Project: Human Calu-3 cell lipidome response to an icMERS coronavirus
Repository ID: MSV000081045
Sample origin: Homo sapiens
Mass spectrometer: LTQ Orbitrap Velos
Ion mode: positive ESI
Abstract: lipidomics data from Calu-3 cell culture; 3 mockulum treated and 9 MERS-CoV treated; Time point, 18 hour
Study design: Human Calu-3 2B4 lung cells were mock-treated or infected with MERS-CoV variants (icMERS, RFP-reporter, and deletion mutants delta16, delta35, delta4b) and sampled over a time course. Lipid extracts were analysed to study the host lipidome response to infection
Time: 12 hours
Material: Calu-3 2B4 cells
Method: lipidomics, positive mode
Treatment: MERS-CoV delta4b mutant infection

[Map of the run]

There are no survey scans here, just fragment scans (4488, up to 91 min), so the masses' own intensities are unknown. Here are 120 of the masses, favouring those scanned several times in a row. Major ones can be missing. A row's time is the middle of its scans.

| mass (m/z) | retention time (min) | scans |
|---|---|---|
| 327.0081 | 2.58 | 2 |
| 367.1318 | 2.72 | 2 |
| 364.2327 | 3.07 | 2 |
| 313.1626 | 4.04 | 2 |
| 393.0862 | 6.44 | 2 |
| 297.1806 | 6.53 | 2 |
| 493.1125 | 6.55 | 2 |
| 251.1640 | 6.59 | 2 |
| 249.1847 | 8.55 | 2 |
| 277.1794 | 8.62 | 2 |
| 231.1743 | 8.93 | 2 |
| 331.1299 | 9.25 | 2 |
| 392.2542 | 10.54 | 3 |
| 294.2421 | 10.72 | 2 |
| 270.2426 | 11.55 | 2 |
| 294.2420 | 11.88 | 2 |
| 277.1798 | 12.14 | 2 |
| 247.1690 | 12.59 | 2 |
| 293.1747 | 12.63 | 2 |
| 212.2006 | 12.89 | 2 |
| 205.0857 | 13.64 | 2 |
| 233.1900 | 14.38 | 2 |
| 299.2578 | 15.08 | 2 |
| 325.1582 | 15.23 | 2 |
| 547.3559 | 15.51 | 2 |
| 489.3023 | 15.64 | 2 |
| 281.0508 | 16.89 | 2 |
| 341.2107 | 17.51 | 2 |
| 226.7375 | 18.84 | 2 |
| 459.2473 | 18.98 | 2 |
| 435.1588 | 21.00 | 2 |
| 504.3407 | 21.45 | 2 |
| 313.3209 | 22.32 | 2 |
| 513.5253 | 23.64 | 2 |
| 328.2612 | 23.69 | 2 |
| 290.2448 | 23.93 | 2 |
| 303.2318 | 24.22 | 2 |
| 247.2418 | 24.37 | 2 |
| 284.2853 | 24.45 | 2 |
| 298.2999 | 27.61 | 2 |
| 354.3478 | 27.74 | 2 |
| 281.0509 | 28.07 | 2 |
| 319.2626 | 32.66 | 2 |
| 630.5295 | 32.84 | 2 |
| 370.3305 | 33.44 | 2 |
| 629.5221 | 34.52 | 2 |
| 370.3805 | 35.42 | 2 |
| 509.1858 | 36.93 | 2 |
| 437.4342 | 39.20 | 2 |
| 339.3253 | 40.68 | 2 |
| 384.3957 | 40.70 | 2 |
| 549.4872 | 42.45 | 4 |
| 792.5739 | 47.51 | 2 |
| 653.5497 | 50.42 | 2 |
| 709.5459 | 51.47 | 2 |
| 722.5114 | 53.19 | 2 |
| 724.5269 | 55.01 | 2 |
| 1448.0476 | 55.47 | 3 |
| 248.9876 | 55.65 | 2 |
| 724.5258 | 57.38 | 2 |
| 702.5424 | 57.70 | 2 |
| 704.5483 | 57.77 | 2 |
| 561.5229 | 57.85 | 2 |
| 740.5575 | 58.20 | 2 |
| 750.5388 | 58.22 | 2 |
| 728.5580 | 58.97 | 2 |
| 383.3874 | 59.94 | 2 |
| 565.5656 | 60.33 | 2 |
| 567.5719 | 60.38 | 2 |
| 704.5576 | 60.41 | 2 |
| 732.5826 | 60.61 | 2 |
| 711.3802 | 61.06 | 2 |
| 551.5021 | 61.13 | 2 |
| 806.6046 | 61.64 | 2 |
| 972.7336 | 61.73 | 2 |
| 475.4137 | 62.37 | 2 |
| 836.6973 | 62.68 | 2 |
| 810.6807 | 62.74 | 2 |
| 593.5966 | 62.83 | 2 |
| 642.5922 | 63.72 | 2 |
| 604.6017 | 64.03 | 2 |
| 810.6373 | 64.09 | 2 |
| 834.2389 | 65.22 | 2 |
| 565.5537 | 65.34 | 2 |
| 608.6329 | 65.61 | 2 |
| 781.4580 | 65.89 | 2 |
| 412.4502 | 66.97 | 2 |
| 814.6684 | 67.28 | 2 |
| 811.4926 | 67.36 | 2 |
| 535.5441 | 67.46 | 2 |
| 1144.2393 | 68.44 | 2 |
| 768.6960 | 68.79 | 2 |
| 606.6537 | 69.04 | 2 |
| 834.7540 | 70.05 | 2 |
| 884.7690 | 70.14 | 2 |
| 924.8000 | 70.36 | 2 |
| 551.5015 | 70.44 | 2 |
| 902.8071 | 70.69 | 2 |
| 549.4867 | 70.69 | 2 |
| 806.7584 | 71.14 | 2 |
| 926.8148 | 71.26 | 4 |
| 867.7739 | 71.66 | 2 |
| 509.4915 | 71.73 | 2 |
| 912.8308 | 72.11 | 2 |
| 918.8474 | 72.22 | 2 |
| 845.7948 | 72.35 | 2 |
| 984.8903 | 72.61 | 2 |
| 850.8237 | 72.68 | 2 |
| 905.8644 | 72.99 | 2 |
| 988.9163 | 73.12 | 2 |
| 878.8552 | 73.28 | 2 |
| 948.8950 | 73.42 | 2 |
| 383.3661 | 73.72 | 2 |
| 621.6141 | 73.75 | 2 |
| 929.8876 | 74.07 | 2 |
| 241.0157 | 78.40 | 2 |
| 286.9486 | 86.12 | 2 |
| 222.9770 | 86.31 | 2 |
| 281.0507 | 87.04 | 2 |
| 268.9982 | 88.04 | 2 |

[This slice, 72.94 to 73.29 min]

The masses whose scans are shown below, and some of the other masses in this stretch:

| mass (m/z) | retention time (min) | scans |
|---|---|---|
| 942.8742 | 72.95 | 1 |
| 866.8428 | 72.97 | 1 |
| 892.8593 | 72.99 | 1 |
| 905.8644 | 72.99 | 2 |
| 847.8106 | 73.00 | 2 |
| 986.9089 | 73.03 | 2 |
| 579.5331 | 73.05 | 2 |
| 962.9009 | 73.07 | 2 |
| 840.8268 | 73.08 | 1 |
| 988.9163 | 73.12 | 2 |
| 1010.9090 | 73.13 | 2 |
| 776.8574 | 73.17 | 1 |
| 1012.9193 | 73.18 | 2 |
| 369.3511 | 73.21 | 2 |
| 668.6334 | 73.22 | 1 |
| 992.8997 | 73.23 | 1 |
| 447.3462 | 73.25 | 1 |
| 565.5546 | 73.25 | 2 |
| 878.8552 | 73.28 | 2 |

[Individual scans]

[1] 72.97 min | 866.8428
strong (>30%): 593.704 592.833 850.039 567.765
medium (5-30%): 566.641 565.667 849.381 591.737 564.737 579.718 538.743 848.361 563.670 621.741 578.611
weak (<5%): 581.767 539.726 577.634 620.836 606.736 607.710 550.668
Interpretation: Best ion formula, uncertain: C55H110NO5+. What was isolated is the M+2 isotope of that ion.

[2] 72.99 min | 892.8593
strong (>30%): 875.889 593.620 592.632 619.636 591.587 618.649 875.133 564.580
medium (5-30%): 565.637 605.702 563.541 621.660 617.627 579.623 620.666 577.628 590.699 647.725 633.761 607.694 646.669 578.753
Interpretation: Best ion formula, uncertain: C57H112NO5+. What was isolated is the M+2 isotope of that ion.

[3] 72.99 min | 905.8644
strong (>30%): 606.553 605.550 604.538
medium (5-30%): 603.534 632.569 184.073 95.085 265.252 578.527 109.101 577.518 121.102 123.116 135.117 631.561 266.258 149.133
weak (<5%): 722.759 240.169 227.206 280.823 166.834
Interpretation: Best ion formula, uncertain: C57H113N2O5+. This scan alone may not settle the call.

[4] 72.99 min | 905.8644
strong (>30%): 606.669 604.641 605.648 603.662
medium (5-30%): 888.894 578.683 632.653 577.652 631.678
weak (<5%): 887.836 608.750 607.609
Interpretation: Best ion formula, uncertain: C57H113N2O5+. This scan alone may not settle the call.
Fragment ions: 604.641 C41H82NO+

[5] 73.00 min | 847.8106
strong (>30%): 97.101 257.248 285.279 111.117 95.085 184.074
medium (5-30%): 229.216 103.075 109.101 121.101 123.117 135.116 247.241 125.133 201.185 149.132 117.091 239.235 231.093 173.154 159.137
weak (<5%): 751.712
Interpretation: By mass alone: 173.154 C10H21O2+, 149.132 C11H17+, 135.116 C10H15+, 123.117 C9H15+, 121.101 C9H13+, 117.091 C6H13O2+, 111.117 C8H15+, 109.101 C8H13+, 103.075 C5H11O2+, 97.101 C7H13+, 95.085 C7H11+.

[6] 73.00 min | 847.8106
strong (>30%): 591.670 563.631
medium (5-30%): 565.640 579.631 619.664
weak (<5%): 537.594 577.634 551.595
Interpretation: Best ion formula, uncertain: C55H107O5+. This scan alone may not settle the call.

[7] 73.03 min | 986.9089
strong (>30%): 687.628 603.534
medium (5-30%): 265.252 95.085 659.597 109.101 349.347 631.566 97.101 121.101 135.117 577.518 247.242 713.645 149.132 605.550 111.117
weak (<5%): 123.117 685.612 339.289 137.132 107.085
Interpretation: Level 3: TG 60:3 | C63H116O6 | [M+NH4]+.
Fragment ions: 713.645 C47H85O4+; 687.628 C45H83O4+; 685.612 C45H81O4+; 659.597 C43H79O4+; 631.566 C41H75O4+; 605.550 C39H73O4+; 603.534 C39H71O4+; 577.518 C37H69O4+; 349.347 C24H45O+; 265.252 C18H33O+; 247.242 C18H31+; 149.132 C11H17+; 135.117 C10H15+; 123.117 C9H15+; 121.101 C9H13+; 111.117 C8H15+; 109.101 C8H13+; 97.101 C7H13+; 95.085 C7H11+

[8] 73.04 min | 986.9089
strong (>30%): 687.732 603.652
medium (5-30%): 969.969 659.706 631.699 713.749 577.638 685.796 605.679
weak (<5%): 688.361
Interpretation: Ion formula C63H120NO6+; adduct and structure open. This scan alone may not settle the call.

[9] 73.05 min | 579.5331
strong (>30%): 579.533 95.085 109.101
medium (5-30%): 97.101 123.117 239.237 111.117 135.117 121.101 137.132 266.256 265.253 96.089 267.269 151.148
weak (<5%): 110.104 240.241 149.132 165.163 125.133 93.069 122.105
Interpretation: Best ion formula, uncertain: C37H71O4+.
Fragment ions: 579.533 precursor; 267.269 C18H35O+; 265.253 C18H33O+; 239.237 C16H31O+; 165.163 C12H21+; 151.148 C11H19+; 149.132 C11H17+; 137.132 C10H17+; 135.117 C10H15+; 125.133 C9H17+; 123.117 C9H15+; 121.101 C9H13+; 111.117 C8H15+; 109.101 C8H13+; 97.101 C7H13+; 95.085 C7H11+; 93.069 C7H9+

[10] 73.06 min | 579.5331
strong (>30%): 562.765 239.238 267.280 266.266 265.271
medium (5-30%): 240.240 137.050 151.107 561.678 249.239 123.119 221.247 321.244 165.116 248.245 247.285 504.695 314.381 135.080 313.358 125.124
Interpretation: Ion formula C37H71O4+; adduct and structure open. This scan alone may not settle the call.

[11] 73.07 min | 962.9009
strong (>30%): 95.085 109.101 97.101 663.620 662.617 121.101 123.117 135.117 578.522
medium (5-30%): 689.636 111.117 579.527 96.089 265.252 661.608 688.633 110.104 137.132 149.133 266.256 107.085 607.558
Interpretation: Best ion formula, uncertain: C61H118NO6+.

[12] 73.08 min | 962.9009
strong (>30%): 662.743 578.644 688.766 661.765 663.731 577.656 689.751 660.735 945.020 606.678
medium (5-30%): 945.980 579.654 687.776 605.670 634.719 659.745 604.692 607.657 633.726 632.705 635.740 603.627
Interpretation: Best ion formula, uncertain: C61H118NO6+. What was isolated is the M+2 isotope of that ion.

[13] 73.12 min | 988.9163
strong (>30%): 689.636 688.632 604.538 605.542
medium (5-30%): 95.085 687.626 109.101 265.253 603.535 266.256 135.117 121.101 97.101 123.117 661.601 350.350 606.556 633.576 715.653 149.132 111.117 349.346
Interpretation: Best ion formula, uncertain: C63H120NO6+. What was isolated is the M+2 isotope of that ion.

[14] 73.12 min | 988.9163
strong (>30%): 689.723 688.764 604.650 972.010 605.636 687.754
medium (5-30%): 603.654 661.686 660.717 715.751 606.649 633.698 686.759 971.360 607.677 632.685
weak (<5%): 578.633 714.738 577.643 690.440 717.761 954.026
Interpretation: Ion formula C63H120NO6+; adduct and structure open. What was isolated is the M+2 isotope of that ion.

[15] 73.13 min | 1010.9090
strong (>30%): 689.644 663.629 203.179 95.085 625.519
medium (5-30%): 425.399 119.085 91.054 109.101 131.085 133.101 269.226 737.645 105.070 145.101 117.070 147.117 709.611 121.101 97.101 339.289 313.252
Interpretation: Lipid: TG 62:5 (C65H116O6, [M+NH4]+).
Fragment ions: 737.645 C49H85O4+; 709.611 C47H81O4+; 689.644 C45H85O4+; 663.629 C43H83O4+; 625.519 C41H69O4+; 425.399 C27H53O3+; 339.289 C21H39O3+; 313.252 C22H33O+; 269.226 C20H29+; 203.179 C15H23+; 147.117 C11H15+; 145.101 C11H13+; 133.101 C10H13+; 131.085 C10H11+; 121.101 C9H13+; 119.085 C9H11+; 117.070 C9H9+; 109.101 C8H13+; 105.070 C8H9+; 97.101 C7H13+; 95.085 C7H11+; 91.054 C7H7+

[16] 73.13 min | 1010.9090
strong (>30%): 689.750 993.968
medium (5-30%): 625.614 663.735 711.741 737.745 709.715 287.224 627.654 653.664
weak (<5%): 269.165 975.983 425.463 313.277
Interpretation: Best ion formula, uncertain: C65H120NO6+.

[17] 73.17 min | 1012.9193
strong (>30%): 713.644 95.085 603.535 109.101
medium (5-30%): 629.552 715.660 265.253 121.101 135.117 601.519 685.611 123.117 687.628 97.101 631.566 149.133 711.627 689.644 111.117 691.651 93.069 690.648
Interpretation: C65H122NO6+; most likely C65H118O6 as [M+NH4]+. No structure assigned.
Fragment ions: 715.660 C47H87O4+; 713.644 C47H85O4+; 711.627 C47H83O4+; 689.644 C45H85O4+; 687.628 C45H83O4+; 685.611 C45H81O4+; 631.566 C41H75O4+; 629.552 C41H73O4+; 603.535 C39H71O4+; 601.519 C39H69O4+; 265.253 C18H33O+; 149.133 C11H17+; 135.117 C10H15+; 123.117 C9H15+; 121.101 C9H13+; 111.117 C8H15+; 109.101 C8H13+; 97.101 C7H13+; 95.085 C7H11+; 93.069 C7H9+

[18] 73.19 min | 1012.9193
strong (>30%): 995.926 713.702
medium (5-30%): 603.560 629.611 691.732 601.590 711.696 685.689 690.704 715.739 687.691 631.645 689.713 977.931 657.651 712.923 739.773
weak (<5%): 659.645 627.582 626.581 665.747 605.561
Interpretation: Best ion formula, uncertain: C65H120NO6+. What was isolated is the M+2 isotope of that ion.

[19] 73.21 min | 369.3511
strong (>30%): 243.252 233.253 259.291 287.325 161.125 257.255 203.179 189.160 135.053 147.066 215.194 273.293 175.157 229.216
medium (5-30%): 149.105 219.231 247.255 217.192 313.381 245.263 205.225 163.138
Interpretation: Best ion formula, uncertain: C27H45+. This scan alone may not settle the call. Some main peaks are unassigned, so the spectrum may be mixed.

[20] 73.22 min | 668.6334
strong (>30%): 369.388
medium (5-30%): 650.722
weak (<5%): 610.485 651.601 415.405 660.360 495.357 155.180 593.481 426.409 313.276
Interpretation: Ion formula C45H82NO2+; adduct and structure open. This scan alone may not settle the call. Some main peaks are unassigned, so the spectrum may be mixed.

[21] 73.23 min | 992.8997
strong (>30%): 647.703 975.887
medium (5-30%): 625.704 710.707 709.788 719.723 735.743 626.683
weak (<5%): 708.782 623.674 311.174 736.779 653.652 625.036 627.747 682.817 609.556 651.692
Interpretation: Best ion formula, uncertain: C65H118NO5+. This scan alone may not settle the call.

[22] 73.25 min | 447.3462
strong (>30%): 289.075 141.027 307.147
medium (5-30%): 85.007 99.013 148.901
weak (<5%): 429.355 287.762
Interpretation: Best ion formula, uncertain: C28H47O4+. This scan alone may not settle the call. Some main peaks are unassigned, so the spectrum may be mixed.

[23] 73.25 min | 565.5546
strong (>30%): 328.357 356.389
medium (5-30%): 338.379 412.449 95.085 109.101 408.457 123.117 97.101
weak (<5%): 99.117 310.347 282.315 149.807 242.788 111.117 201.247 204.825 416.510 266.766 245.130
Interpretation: By mass alone: 123.117 C9H15+, 109.101 C8H13+, 97.101 C7H13+, 95.085 C7H11+.

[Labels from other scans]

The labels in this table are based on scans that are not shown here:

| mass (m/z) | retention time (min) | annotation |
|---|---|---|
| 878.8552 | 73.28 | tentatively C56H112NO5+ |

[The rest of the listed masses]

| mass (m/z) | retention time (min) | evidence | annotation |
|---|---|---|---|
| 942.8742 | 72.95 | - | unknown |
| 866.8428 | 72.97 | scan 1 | perhaps an isotope peak of C55H110NO5+ |
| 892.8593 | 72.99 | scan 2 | perhaps an isotope peak of C57H112NO5+ |
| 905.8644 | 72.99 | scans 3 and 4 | tentatively C57H113N2O5+ |
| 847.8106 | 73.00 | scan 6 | tentatively C55H107O5+ |
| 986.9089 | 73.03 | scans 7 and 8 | TG 60:3, C63H116O6 [M+NH4]+ |
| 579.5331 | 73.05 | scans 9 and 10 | tentatively C37H71O4+ |
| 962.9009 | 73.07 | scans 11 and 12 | perhaps an isotope peak of C61H118NO6+ |
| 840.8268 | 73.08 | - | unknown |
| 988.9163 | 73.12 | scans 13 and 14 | perhaps an isotope peak of C63H120NO6+ |
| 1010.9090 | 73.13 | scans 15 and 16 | TG 62:5, C65H116O6 [M+NH4]+ |
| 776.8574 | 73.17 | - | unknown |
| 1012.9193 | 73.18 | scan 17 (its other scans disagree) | probably C65H118O6 [M+NH4]+ |
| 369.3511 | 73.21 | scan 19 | tentatively C27H45+ (the spectrum may be mixed) |
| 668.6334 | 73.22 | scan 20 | probably C45H82NO2+ (the spectrum may be mixed) |
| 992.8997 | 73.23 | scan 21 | tentatively C65H118NO5+ |
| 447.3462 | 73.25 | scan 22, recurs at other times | tentatively C28H47O4+ (the spectrum may be mixed) (perhaps background, or a peak's tail) |
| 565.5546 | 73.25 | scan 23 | unknown |